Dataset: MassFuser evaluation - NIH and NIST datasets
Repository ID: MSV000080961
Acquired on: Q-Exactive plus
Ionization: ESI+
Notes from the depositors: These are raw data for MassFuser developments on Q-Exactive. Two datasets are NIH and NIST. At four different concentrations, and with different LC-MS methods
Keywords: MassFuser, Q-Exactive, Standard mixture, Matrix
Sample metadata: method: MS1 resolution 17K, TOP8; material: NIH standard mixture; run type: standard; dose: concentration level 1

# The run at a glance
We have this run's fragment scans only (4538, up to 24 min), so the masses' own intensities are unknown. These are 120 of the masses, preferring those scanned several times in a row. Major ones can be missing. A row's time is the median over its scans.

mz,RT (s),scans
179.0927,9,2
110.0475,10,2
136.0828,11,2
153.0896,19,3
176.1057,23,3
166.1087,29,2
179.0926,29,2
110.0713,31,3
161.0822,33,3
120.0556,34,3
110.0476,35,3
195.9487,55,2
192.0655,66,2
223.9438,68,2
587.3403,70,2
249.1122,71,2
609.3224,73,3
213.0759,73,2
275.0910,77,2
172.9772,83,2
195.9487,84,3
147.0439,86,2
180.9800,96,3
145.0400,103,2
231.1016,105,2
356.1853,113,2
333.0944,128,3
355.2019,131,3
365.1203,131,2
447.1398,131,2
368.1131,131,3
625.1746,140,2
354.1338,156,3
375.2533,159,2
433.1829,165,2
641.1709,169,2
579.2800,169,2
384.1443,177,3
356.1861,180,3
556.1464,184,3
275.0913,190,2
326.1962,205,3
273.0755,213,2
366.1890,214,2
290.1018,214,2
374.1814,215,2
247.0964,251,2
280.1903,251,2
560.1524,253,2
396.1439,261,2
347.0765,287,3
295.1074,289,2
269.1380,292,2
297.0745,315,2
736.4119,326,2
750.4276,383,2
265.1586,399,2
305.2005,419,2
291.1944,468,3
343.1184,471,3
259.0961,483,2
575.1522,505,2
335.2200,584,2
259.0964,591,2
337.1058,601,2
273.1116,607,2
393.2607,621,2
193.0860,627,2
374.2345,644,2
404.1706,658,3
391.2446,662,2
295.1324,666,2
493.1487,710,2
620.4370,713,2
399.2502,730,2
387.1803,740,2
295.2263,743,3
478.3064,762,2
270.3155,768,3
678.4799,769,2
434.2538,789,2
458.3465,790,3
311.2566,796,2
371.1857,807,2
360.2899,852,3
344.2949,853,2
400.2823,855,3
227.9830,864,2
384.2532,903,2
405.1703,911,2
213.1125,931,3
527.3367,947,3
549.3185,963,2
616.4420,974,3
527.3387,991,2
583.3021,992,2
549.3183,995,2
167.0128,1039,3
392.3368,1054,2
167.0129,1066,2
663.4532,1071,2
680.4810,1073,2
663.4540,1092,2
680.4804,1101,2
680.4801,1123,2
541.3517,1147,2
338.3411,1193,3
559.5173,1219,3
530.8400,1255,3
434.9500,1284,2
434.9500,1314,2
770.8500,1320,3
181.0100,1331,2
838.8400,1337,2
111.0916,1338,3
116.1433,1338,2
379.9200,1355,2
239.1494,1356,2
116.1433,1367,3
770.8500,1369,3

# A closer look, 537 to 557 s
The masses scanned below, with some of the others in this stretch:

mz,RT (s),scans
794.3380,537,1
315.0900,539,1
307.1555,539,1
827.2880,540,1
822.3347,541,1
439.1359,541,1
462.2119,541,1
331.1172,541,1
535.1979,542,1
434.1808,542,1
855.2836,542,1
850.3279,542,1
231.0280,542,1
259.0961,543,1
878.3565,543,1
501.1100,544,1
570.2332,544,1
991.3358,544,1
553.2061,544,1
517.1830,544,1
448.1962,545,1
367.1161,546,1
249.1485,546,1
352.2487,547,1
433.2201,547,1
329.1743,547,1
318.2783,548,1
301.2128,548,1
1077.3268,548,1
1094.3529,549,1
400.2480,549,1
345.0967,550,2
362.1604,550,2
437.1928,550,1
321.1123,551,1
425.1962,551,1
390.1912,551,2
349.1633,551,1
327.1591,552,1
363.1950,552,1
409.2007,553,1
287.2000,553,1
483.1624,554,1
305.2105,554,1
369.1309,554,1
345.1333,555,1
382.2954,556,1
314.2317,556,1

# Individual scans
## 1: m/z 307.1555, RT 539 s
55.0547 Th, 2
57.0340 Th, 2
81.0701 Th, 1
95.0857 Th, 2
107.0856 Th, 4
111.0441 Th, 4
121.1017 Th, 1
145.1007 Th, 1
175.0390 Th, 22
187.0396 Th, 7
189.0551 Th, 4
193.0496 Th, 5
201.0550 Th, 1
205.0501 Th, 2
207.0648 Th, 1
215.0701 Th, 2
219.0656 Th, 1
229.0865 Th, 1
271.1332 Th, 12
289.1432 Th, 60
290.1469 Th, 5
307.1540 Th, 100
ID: C17H23O5+; most likely C17H22O5 as [M+H]+. No structure assigned. (p = 0.92).
Annotated peaks: 307.1540: C17H23O5+ precursor | 289.1432: C17H21O4+ (H2O lost) | 271.1332: C17H19O3+ (2 H2O lost) | 193.0496: C10H9O4+ | 189.0551: C11H9O3+ | 175.0390: C10H7O3+ | 111.0441: C6H7O2+ | 107.0856: C8H11+

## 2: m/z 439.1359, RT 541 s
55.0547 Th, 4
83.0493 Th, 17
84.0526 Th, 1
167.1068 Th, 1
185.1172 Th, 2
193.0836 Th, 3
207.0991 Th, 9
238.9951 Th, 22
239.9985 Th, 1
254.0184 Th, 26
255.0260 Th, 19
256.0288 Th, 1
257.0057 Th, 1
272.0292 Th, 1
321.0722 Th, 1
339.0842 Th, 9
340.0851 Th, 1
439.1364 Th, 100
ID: The ion is C22H24NaO8+. (p = 1.00).
Annotated peaks: 439.1364: C22H24NaO8+ precursor | 339.0842: C17H16NaO6+ | 255.0260: C12H8NaO5+ | 254.0184: C12H7NaO5+• | 207.0991: C10H16NaO3+ | 193.0836: C9H14NaO3+ | 185.1172: C10H17O3+ | 167.1068: C10H15O2+ | 83.0493: C5H7O+ | 55.0547: C4H7+

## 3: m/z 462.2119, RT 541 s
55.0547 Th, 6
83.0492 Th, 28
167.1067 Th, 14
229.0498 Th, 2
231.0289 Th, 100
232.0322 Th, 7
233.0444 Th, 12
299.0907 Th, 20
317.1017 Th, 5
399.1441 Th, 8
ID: C24H32NO8+; most likely C24H28O8 as [M+NH4]+. No structure assigned. (p = 0.99). Class: Coumarins and derivatives.
Chance of each structure for C24H28O8 [M+NH4]+: CC=C(C)C(=O)OC(COc1c2occc2c(OC)c2ccc(=O)oc12)C(C)(C)OCC (in silico), p=20% | something else, p=80%
Annotated peaks: 399.1441: C22H23O7+ | 317.1017: C17H17O6+ | 299.0907: C17H15O5+ | 233.0444: C12H9O5+ | 231.0289: C12H7O5+ | 167.1067: C10H15O2+ | 83.0492: C5H7O+ | 55.0547: C4H7+

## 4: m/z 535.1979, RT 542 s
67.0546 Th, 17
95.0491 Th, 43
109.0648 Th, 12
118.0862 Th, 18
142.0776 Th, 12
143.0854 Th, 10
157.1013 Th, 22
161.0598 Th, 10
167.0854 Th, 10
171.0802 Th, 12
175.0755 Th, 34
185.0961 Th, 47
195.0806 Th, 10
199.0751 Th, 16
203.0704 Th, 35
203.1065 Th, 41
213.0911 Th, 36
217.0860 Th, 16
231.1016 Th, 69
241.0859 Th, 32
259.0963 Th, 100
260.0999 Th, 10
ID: The ion is C30H31O9+. (p = 0.98). Class: Naphthopyrans.
Annotated peaks: 259.0963: C15H15O4+ | 241.0859: C15H13O3+ | 231.1016: C14H15O3+ | 217.0860: C13H13O3+ | 213.0911: C14H13O2+ | 203.1065: C13H15O2+ | 203.0704: C12H11O3+ | 199.0751: C13H11O2+ | 195.0806: C14H11O+ | 185.0961: C13H13O+ | 175.0755: C11H11O2+ | 171.0802: C12H11O+ | 167.0854: C13H11+ | 161.0598: C10H9O2+ | 157.1013: C12H13+ | 143.0854: C11H11+ | 142.0776: C11H10+• | 109.0648: C7H9O+ | 95.0491: C6H7O+ | 67.0546: C5H7+

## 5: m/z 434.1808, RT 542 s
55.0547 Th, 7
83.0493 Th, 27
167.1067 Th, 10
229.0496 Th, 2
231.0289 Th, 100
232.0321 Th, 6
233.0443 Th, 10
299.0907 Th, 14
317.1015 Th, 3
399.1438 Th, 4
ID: C22H24O8, seen as [M+NH4]+. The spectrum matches [3-hydroxy-1-(4-methoxy-7-oxofuro[3,2-g]chromen-9-yl)oxy-3-methylbutan-2-yl] (E)-2-methylbut-2-enoate, CC=C(C)C(=O)OC(COc1c2occc2c(OC)c2ccc(=O)oc12)C(C)(C)O (MSI level 2). Class: Phenylpropanoids and polyketides / Coumarins and derivatives.
Annotated peaks: 299.0907: C17H15O5+ | 233.0443: C12H9O5+ from *Oc1c2occc2c(OC)c2ccc(=O)oc12 | 231.0289: C12H7O5+ from *Oc1c2occc2c(OC)c2ccc(=O)oc12 | 229.0496: C13H9O4+ | 167.1067: C10H15O2+ | 83.0493: C5H7O+ from *C(=O)C(C)=CC | 55.0547: C4H7+ from *C(C)=CC

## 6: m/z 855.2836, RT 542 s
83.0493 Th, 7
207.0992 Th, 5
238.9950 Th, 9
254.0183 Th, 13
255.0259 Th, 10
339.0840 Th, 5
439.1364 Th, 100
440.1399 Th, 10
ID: Comes out with scan 5, and the two masses fit one molecule, C22H24O8, as [M+NH4]+ there and [2M+Na]+ here. That would make the ion C44H48NaO16+.
Annotated peaks: 439.1364: C22H24NaO8+ | 339.0840: C17H16NaO6+ | 255.0259: C12H8NaO5+ | 254.0183: C12H7NaO5+• | 207.0992: C10H16NaO3+ | 83.0493: C5H7O+

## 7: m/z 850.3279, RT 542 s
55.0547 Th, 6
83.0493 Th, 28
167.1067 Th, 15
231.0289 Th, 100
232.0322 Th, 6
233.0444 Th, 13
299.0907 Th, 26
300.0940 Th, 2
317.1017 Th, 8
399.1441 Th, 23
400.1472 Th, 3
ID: Appears at about the same time as scan 5, and the two masses fit one molecule, C22H24O8, as [M+NH4]+ there and [2M+NH4]+ here. The ion is then C44H52NO16+.
Annotated peaks: 399.1441: C22H23O7+ | 317.1017: C17H17O6+ | 299.0907: C17H15O5+ | 233.0444: C12H9O5+ | 231.0289: C12H7O5+ | 167.1067: C10H15O2+ | 83.0493: C5H7O+ | 55.0547: C4H7+

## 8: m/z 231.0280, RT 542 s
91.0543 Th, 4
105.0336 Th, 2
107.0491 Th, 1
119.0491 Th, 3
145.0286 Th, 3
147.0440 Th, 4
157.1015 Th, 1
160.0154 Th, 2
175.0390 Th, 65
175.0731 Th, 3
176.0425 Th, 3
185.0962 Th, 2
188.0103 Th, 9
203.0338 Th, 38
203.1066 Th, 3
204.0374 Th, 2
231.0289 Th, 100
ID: The ion is C12H7O5+. (p = 1.00).
Annotated peaks: 231.0289: C12H7O5+ precursor | 203.0338: C11H7O4+ (CO lost) | 175.0390: C10H7O3+ (C2O2 lost) | 147.0440: C9H7O2+ (C3O3 lost) | 145.0286: C9H5O2+ (C3H2O3 lost)

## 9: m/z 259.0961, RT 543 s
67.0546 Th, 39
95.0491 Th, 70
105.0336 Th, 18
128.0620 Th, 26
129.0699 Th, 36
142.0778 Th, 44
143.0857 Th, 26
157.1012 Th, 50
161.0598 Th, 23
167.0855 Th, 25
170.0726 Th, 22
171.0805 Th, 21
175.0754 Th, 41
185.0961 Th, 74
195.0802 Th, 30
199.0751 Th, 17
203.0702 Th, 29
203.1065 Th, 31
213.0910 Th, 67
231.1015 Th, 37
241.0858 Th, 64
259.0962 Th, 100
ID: The ion is C15H15O4+. (p = 1.00).
Annotated peaks: 259.0962: C15H15O4+ precursor | 241.0858: C15H13O3+ (H2O lost) | 231.1015: C14H15O3+ (CO lost) | 213.0910: C14H13O2+ (CH2O2 lost) | 203.1065: C13H15O2+ (C2O2 lost) | 203.0702: C12H11O3+ (C3H4O lost) | 199.0751: C13H11O2+ (C2H4O2 lost) | 195.0802: C14H11O+ (CH2O2 + H2O lost) | 185.0961: C13H13O+ (C2H2O3 lost) | 175.0754: C11H11O2+ (C4H4O2 lost) | 171.0805: C12H11O+ (C3H4O3 lost) | 170.0726: C12H10O+• | 167.0855: C13H11+ (C2H4O4 lost) | 161.0598: C10H9O2+ (C5H6O2 lost) | 157.1012: C12H13+ | 143.0857: C11H11+ | 142.0778: C11H10+• | 129.0699: C10H9+ | 128.0620: C10H8+• | 105.0336: C7H5O+ | 95.0491: C6H7O+ | 67.0546: C5H7+

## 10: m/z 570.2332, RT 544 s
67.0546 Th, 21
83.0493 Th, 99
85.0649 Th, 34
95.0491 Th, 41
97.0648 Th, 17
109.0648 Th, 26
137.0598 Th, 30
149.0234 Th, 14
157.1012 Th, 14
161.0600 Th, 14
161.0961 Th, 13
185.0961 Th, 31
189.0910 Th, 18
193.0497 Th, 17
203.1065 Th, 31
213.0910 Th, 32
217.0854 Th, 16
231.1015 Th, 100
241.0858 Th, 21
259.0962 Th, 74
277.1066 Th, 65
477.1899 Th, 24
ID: The ion is C30H36NO10+. (p = 0.97). Class: Naphthopyrans.
Annotated peaks: 477.1899: C28H29O7+ (C2H7NO3 lost) | 277.1066: C15H17O5+ | 259.0962: C15H15O4+ | 241.0858: C15H13O3+ | 231.1015: C14H15O3+ | 217.0854: C13H13O3+ | 213.0910: C14H13O2+ | 203.1065: C13H15O2+ | 193.0497: C10H9O4+ | 189.0910: C12H13O2+ | 185.0961: C13H13O+ | 161.0961: C11H13O+ | 161.0600: C10H9O2+ | 157.1012: C12H13+ | 149.0234: C8H5O3+ | 137.0598: C8H9O2+ | 109.0648: C7H9O+ | 97.0648: C6H9O+ | 95.0491: C6H7O+ | 85.0649: C5H9O+ | 83.0493: C5H7O+ | 67.0546: C5H7+

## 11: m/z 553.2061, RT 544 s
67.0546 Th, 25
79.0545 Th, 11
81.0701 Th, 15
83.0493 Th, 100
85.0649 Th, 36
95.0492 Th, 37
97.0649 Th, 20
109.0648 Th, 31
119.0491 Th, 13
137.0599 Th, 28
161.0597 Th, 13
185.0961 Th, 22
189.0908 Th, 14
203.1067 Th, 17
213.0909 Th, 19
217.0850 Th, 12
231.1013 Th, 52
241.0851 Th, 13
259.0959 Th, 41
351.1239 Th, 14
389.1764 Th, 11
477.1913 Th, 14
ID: The ion is C30H33O10+. (p = 0.96).
Annotated peaks: 477.1913: C28H29O7+ (C2H4O3 lost) | 389.1764: C25H25O4+ | 351.1239: C21H19O5+ | 259.0959: C15H15O4+ | 241.0851: C15H13O3+ | 231.1013: C14H15O3+ | 217.0850: C13H13O3+ | 213.0909: C14H13O2+ | 203.1067: C13H15O2+ | 189.0908: C12H13O2+ | 185.0961: C13H13O+ | 161.0597: C10H9O2+ | 137.0599: C8H9O2+ | 119.0491: C8H7O+ | 109.0648: C7H9O+ | 97.0649: C6H9O+ | 95.0492: C6H7O+ | 85.0649: C5H9O+ | 83.0493: C5H7O+ | 81.0701: C6H9+ | 79.0545: C6H7+ | 67.0546: C5H7+

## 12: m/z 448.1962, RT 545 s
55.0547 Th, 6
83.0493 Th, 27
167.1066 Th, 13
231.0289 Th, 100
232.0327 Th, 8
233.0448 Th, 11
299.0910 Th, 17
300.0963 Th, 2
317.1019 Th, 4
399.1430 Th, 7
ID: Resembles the [M+NH4]+ spectrum of [3-hydroxy-1-(4-methoxy-7-oxofuro[3,2-g]chromen-9-yl)oxy-3-methylbutan-2-yl] (E)-2-methylbut-2-enoate (CC=C(C)C(=O)OC(COc1c2occc2c(OC)c2ccc(=O)oc12)C(C)(C)O, m/z 434.1809); the precursor differs by +CH2. 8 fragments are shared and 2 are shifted. Formula C23H26O8, [M+NH4]+. The scaffold is a hypothesis.
Annotated peaks: 399.1430: C22H23O7+ | 317.1019: C17H17O6+ | 299.0910: C17H15O5+ | 233.0448: C12H9O5+ | 231.0289: C12H7O5+ | 167.1066: C10H15O2+ | 83.0493: C5H7O+ | 55.0547: C4H7+

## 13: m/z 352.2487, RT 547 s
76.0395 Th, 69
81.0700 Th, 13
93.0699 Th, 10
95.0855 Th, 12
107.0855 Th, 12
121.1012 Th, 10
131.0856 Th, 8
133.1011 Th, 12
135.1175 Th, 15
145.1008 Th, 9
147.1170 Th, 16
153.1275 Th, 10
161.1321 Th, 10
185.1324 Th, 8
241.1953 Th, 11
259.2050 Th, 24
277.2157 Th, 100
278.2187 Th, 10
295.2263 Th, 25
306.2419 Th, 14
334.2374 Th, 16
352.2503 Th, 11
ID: The ion is C20H34NO4+. (p = 1.00).
Annotated peaks: 352.2503: C20H34NO4+ precursor | 334.2374: C20H32NO3+ (H2O lost) | 306.2419: C19H32NO2+ (CH2O2 lost) | 295.2263: C18H31O3+ (C2H3NO lost) | 277.2157: C18H29O2+ (C2H5NO2 lost) | 259.2050: C18H27O+ (C2H7NO3 lost) | 241.1953: C18H25+ | 185.1324: C14H17+ | 161.1321: C12H17+ | 153.1275: C10H17O+ | 147.1170: C11H15+ | 145.1008: C11H13+ | 135.1175: C10H15+ | 133.1011: C10H13+ | 131.0856: C10H11+ | 121.1012: C9H13+ | 107.0855: C8H11+ | 95.0855: C7H11+ | 93.0699: C7H9+ | 81.0700: C6H9+ | 76.0395: C2H6NO2+

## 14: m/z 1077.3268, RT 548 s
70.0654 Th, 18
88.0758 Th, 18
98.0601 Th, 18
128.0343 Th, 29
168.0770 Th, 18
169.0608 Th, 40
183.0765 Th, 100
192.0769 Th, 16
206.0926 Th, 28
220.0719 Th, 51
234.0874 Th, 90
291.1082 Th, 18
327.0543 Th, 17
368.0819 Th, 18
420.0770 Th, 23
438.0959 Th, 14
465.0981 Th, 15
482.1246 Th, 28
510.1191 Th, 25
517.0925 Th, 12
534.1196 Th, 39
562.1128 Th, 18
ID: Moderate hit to Berninamycin C, C=C1N=C(O)c2nc(oc2C)C(=C)N=C(O)C(C(C)(C)O)N=C(O)C(=C)N=C(O)c2nc(oc2C)C(=CC)N=C(O)C(C(C)O)N=C(O)c2csc(n2)-c2ccc(C(=O)NC(=C)C(=N)O)nc2-c2coc(n2)C(=C)N=C1O; C48H48N14O14S as [M+H]+. The formula is firmer than the structure.
Annotated peaks: 169.0608: C7H9N2O3+ | 128.0343: C5H6NO3+ | 98.0601: C5H8NO+ | 88.0758: C4H10NO+

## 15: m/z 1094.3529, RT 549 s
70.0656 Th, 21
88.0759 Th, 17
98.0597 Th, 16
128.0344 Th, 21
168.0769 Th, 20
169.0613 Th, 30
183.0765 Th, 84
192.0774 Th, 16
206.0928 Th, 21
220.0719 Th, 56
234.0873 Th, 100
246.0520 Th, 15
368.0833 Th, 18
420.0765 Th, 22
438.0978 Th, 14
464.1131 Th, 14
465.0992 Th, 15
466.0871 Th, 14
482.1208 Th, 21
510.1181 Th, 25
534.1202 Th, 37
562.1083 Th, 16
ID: Appears at about the same time as scan 14, and together they fit one molecule, C48H48N14O14S, as [M+H]+ there and [M+NH4]+ here. C48H48N14O14S, [M+NH4]+: Berninamycin C or an isomer (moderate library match). C=C1N=C(O)c2nc(oc2C)C(=C)N=C(O)C(C(C)(C)O)N=C(O)C(=C)N=C(O)c2nc(oc2C)C(=CC)N=C(O)C(C(C)O)N=C(O)c2csc(n2)-c2ccc(C(=O)NC(=C)C(=N)O)nc2-c2coc(n2)C(=C)N=C1O. Class: Organic acids and derivatives > Carboxylic acids and derivatives.
Annotated peaks: 169.0613: C7H9N2O3+ | 128.0344: C5H6NO3+ | 98.0597: C5H8NO+ | 88.0759: C4H10NO+

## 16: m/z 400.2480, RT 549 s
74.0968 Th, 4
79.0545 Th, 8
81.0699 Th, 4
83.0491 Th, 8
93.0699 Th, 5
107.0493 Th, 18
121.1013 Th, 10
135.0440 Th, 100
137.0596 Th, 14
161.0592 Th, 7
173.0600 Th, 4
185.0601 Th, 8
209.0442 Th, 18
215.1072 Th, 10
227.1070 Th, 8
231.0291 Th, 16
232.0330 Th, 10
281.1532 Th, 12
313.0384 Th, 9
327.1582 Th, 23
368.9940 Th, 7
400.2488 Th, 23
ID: The ion is C24H34NO4+. (p = 0.99). Class: Benzodioxoles.
Annotated peaks: 400.2488: C24H34NO4+ precursor | 327.1582: C20H23O4+ (C4H11N lost) | 281.1532: C19H21O2+ | 227.1070: C15H15O2+ | 215.1072: C14H15O2+ | 185.0601: C12H9O2+ | 173.0600: C11H9O2+ | 161.0592: C10H9O2+ | 137.0596: C8H9O2+ | 135.0440: C8H7O2+ | 121.1013: C9H13+ | 107.0493: C7H7O+ | 93.0699: C7H9+ | 83.0491: C5H7O+ | 81.0699: C6H9+ | 79.0545: C6H7+ | 74.0968: C4H12N+

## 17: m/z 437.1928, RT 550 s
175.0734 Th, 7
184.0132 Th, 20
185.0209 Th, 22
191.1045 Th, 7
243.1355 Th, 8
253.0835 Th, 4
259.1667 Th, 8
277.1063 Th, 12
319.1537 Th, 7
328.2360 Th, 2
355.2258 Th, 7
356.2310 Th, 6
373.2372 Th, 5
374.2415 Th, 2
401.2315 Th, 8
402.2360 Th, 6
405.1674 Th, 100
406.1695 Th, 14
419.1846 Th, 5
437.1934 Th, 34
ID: C24H30NaO6+; most likely C24H30O6 as [M+Na]+. No structure assigned. (p = 0.98).
Annotated peaks: 437.1934: C24H30NaO6+ precursor | 419.1846: C24H28NaO5+ (H2O lost) | 405.1674: C23H26NaO5+ (CH4O lost) | 319.1537: C18H23O5+ | 277.1063: C15H17O5+ | 259.1667: C15H24NaO2+ | 243.1355: C14H20NaO2+ | 191.1045: C10H16NaO2+ | 185.0209: C9H6NaO3+ | 184.0132: C9H5NaO3+• | 175.0734: C9H12NaO2+

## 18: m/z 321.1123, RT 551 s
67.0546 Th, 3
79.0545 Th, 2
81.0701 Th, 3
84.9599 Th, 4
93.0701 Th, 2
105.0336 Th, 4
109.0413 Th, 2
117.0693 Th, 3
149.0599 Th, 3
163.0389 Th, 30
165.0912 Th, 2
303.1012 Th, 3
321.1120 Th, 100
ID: The ion is C20H17O4+. (p = 0.99).
Annotated peaks: 321.1120: C20H17O4+ precursor | 303.1012: C20H15O3+ (H2O lost) | 163.0389: C9H7O3+ | 149.0599: C9H9O2+ | 117.0693: C9H9+ | 105.0336: C7H5O+ | 93.0701: C7H9+ | 81.0701: C6H9+ | 79.0545: C6H7+ | 67.0546: C5H7+

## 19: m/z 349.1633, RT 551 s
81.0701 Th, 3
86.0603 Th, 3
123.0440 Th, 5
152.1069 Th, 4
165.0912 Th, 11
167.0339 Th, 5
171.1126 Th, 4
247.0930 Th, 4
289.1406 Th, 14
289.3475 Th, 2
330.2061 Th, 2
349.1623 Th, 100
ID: C17H26NaO6+; most likely C17H26O6 as [M+Na]+. No structure assigned. (p = 0.96). Class: Prenol lipids.
Chance of each structure for C17H26O6 [M+Na]+: CC(=O)OC1C=C(CO)C(=O)C(OC(=O)CC(C)C)C1C(C)C, p=33% | CCC(C)C(=O)OC1C=C(CO)C(=O)C(OC(C)=O)C1C(C)C, p=11% | CCC(C)C(=O)OC1C(=O)C(CO)=CC(OC(C)=O)C1C(C)C, p=5% | something else, p=51%
Annotated peaks: 349.1623: C17H26NaO6+ precursor | 289.1406: C15H22NaO4+ (C2H4O2 lost) | 247.0930: C12H16NaO4+ | 167.0339: C8H7O4+ | 165.0912: C10H13O2+ | 123.0440: C7H7O2+ | 81.0701: C6H9+

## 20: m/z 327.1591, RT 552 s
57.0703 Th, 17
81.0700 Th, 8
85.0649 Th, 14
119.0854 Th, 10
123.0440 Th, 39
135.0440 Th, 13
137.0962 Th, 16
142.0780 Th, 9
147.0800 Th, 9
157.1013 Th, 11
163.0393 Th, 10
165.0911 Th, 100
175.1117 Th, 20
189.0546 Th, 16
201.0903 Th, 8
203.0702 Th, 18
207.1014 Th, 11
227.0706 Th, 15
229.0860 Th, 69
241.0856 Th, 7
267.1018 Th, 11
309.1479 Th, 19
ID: The ion is C20H23O4+. (p = 0.99).
Annotated peaks: 309.1479: C20H21O3+ (H2O lost) | 267.1018: C17H15O3+ (C3H8O lost) | 241.0856: C15H13O3+ (C5H10O lost) | 229.0860: C14H13O3+ (C6H10O lost) | 227.0706: C14H11O3+ | 207.1014: C12H15O3+ | 203.0702: C12H11O3+ | 201.0903: C13H13O2+ | 189.0546: C11H9O3+ | 175.1117: C12H15O+ | 165.0911: C10H13O2+ | 163.0393: C9H7O3+ | 157.1013: C12H13+ | 147.0800: C10H11O+ | 137.0962: C9H13O+ | 135.0440: C8H7O2+ | 123.0440: C7H7O2+ | 119.0854: C9H11+ | 85.0649: C5H9O+ | 81.0700: C6H9+ | 57.0703: C4H9+

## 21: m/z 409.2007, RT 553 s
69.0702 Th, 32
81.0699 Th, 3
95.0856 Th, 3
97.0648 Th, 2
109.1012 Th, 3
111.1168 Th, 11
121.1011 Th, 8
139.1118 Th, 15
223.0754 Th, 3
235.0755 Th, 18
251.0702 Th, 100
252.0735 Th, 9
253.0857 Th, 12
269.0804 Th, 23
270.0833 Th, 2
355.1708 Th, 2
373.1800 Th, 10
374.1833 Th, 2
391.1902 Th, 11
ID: The ion is C25H29O5+. (p = 0.99). Class: Stilbenes.
Annotated peaks: 391.1902: C25H27O4+ (H2O lost) | 373.1800: C25H25O3+ (2 H2O lost) | 269.0804: C16H13O4+ | 253.0857: C16H13O3+ | 251.0702: C16H11O3+ | 235.0755: C16H11O2+ | 139.1118: C9H15O+ | 121.1011: C9H13+ | 111.1168: C8H15+ | 69.0702: C5H9+

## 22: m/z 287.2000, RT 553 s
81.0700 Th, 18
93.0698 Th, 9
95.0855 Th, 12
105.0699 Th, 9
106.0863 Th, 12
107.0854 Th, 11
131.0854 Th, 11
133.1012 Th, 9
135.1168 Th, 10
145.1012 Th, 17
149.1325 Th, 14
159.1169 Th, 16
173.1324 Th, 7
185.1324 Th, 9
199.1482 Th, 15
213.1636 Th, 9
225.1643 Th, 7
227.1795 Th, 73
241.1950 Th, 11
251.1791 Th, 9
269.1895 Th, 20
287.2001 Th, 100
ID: The ion is C19H27O2+. (p = 0.99).
Annotated peaks: 287.2001: C19H27O2+ precursor | 269.1895: C19H25O+ (H2O lost) | 251.1791: C19H23+ (2 H2O lost) | 241.1950: C18H25+ (CH2O2 lost) | 227.1795: C17H23+ (C2H4O2 lost) | 225.1643: C17H21+ (C2H6O2 lost) | 213.1636: C16H21+ (C3H6O2 lost) | 199.1482: C15H19+ (C4H8O2 lost) | 185.1324: C14H17+ | 173.1324: C13H17+ | 159.1169: C12H15+ | 149.1325: C11H17+ | 145.1012: C11H13+ | 135.1168: C10H15+ | 133.1012: C10H13+ | 131.0854: C10H11+ | 107.0854: C8H11+ | 105.0699: C8H9+ | 95.0855: C7H11+ | 93.0698: C7H9+ | 81.0700: C6H9+

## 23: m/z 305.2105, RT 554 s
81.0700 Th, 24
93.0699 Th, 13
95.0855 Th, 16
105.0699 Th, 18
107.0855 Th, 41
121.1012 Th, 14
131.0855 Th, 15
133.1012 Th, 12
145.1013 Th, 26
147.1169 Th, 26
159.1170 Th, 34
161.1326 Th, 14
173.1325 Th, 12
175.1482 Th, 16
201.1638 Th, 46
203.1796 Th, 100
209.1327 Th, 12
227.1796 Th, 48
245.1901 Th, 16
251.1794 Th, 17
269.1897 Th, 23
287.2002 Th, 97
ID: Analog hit: 4-hydroxy-6-[2-(2-methyl-1,2,4a,5,6,7,8,8a-octahydronaphthalen-1-yl)ethyl]oxan-2-one | CC1C=CC2CCCCC2C1CCC1CC(O)CC(=O)O1 | [M+H]+ | delta +12.0000 | +C. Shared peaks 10, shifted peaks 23. Formula C19H28O3, [M+H]+. The formula is firmer than the structure.
Annotated peaks: 287.2002: C19H27O2+ (H2O lost) | 269.1897: C19H25O+ (2 H2O lost) | 251.1794: C19H23+ (3 H2O lost) | 245.1901: C17H25O+ (C2H4O2 lost) | 227.1796: C17H23+ (C2H6O3 lost) | 201.1638: C15H21+ | 175.1482: C13H19+ | 173.1325: C13H17+ | 161.1326: C12H17+ | 159.1170: C12H15+ | 147.1169: C11H15+ | 145.1013: C11H13+ | 133.1012: C10H13+ | 131.0855: C10H11+ | 121.1012: C9H13+ | 107.0855: C8H11+ | 105.0699: C8H9+ | 95.0855: C7H11+ | 93.0699: C7H9+ | 81.0700: C6H9+

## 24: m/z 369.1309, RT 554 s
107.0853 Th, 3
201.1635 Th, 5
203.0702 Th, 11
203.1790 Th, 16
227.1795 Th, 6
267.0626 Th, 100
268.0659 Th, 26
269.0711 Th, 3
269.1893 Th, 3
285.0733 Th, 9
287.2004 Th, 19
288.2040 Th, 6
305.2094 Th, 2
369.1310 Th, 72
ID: C19H22NaO6+; most likely C19H22O6 as [M+Na]+. No structure assigned. (p = 0.99). Class: Coumarins and derivatives.
Annotated peaks: 369.1310: C19H22NaO6+ precursor | 285.0733: C14H14NaO5+ (C5H8O lost) | 267.0626: C14H12NaO4+ | 203.0702: C12H11O3+ | 201.1635: C15H21+

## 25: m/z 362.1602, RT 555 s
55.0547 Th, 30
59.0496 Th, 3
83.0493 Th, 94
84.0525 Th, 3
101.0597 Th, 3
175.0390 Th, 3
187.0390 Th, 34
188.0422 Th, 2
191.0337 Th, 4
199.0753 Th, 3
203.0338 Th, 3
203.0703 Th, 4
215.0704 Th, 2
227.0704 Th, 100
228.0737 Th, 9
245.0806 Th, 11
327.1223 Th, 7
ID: C19H24NO6+; most likely C19H20O6 as [M+NH4]+. No structure assigned. (p = 0.98). Class: Coumarins and derivatives.
Chance of each structure for C19H20O6 [M+NH4]+: CC=C(C)C(=O)OC1c2c(ccc3ccc(=O)oc23)OC1C(C)(C)O, p=7% | CC(C)=CC(=O)OC1C(O)c2c(ccc3ccc(=O)oc23)OC1(C)C, p=7% | CC(C)=CC(=O)OC1c2c(ccc3ccc(=O)oc23)OC(C)(C)C1O, p=4% | something else, p=82%
Annotated peaks: 327.1223: C19H19O5+ (H2O + NH3 lost) | 245.0806: C14H13O4+ | 227.0704: C14H11O3+ | 203.0703: C12H11O3+ | 187.0390: C11H7O3+ | 83.0493: C5H7O+ | 55.0547: C4H7+

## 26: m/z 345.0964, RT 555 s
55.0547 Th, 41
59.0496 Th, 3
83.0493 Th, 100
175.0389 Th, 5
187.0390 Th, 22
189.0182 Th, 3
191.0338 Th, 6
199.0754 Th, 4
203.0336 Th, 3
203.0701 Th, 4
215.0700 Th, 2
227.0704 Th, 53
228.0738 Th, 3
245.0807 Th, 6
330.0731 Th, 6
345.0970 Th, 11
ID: The ion is C18H17O7+. (p = 1.00). Class: Flavonoids.
Annotated peaks: 345.0970: C18H17O7+ precursor | 245.0807: C14H13O4+ | 227.0704: C14H11O3+ | 191.0338: C10H7O4+ | 187.0390: C11H7O3+ | 175.0389: C10H7O3+ | 83.0493: C5H7O+ | 55.0547: C4H7+

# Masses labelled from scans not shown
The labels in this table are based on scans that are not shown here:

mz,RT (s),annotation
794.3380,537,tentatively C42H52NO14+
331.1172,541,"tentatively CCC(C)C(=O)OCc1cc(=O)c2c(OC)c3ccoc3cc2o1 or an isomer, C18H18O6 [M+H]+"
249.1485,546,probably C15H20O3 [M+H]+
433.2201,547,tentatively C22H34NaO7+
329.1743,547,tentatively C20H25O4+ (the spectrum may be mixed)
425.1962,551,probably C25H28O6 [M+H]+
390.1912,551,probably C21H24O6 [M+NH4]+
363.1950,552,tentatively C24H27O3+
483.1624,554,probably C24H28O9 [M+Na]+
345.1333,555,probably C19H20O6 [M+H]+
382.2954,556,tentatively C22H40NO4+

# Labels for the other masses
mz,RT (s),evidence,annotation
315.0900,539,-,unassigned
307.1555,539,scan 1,probably C17H22O5 [M+H]+
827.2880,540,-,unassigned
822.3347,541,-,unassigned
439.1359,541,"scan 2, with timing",probably [M+Na]+ of the molecule that gives 434.1808 (C22H24O8)
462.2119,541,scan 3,probably C24H28O8 [M+NH4]+
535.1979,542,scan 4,C30H31O9+
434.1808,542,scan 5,"putatively [3-hydroxy-1-(4-methoxy-7-oxofuro[3,2-g]chromen-9-yl)oxy-3-methylbutan-2-yl] (E)-2-methylbut-2-enoate, C22H24O8 [M+NH4]+"
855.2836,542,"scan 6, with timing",probably [2M+Na]+ of the molecule that gives 434.1808 (C22H24O8)
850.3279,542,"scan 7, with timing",probably [2M+NH4]+ of the molecule that gives 434.1808 (C22H24O8)
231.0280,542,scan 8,C12H7O5+
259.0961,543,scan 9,C15H15O4+
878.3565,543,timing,probably [2M+NH4]+ of the molecule that gives 448.1962 (C23H26O8)
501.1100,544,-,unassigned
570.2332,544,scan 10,C30H36NO10+
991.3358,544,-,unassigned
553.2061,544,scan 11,C30H33O10+
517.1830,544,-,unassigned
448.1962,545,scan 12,probably C23H26O8 [M+NH4]+
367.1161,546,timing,probably [M+Na]+ of the molecule that gives 362.1604 (C19H20O6)
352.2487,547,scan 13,C20H34NO4+
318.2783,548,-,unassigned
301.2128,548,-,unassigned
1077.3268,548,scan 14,"tentatively Berninamycin C or an isomer, C48H48N14O14S [M+H]+"
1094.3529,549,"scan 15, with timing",probably [M+NH4]+ of the molecule that gives 1077.3268 (tentatively Berninamycin C or an isomer)
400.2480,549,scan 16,C24H34NO4+
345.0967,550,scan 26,C18H17O7+
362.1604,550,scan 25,probably C19H20O6 [M+NH4]+
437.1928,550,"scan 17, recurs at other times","probably C24H30O6 [M+Na]+ (perhaps background, or a peak's tail)"
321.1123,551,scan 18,C20H17O4+
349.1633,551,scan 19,probably C17H26O6 [M+Na]+
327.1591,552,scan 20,C20H23O4+
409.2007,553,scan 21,C25H29O5+
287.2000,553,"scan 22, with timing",probably [M+H-H2O]+ of the molecule that gives 305.2105 (C19H28O3)
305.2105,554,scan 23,probably C19H28O3 [M+H]+
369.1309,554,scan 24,probably C19H22O6 [M+Na]+
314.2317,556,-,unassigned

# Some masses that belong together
- At 542 s, 4 masses probably come from one molecule, putatively [3-hydroxy-1-(4-methoxy-7-oxofuro[3,2-g]chromen-9-yl)oxy-3-methylbutan-2-yl] (E)-2-methylbut-2-enoate (C22H24O8): 434.1808 [M+NH4]+, 439.1359 [M+Na]+, 855.2836 [2M+Na]+ and 850.3279 [2M+NH4]+.
- At 545 s, 2 masses probably come from one molecule, C23H26O8: 448.1962 [M+NH4]+ and 878.3565 [2M+NH4]+.
- At 548 s, 2 masses probably come from one molecule, tentatively Berninamycin C or an isomer (C48H48N14O14S): 1077.3268 [M+H]+ and 1094.3529 [M+NH4]+.
- At 550 s, 2 masses probably come from one molecule, C19H20O6: 362.1604 [M+NH4]+ and 367.1161 [M+Na]+.
- At 554 s, 2 masses probably come from one molecule, C19H28O3: 305.2105 [M+H]+ and 287.2000 [M+H-H2O]+.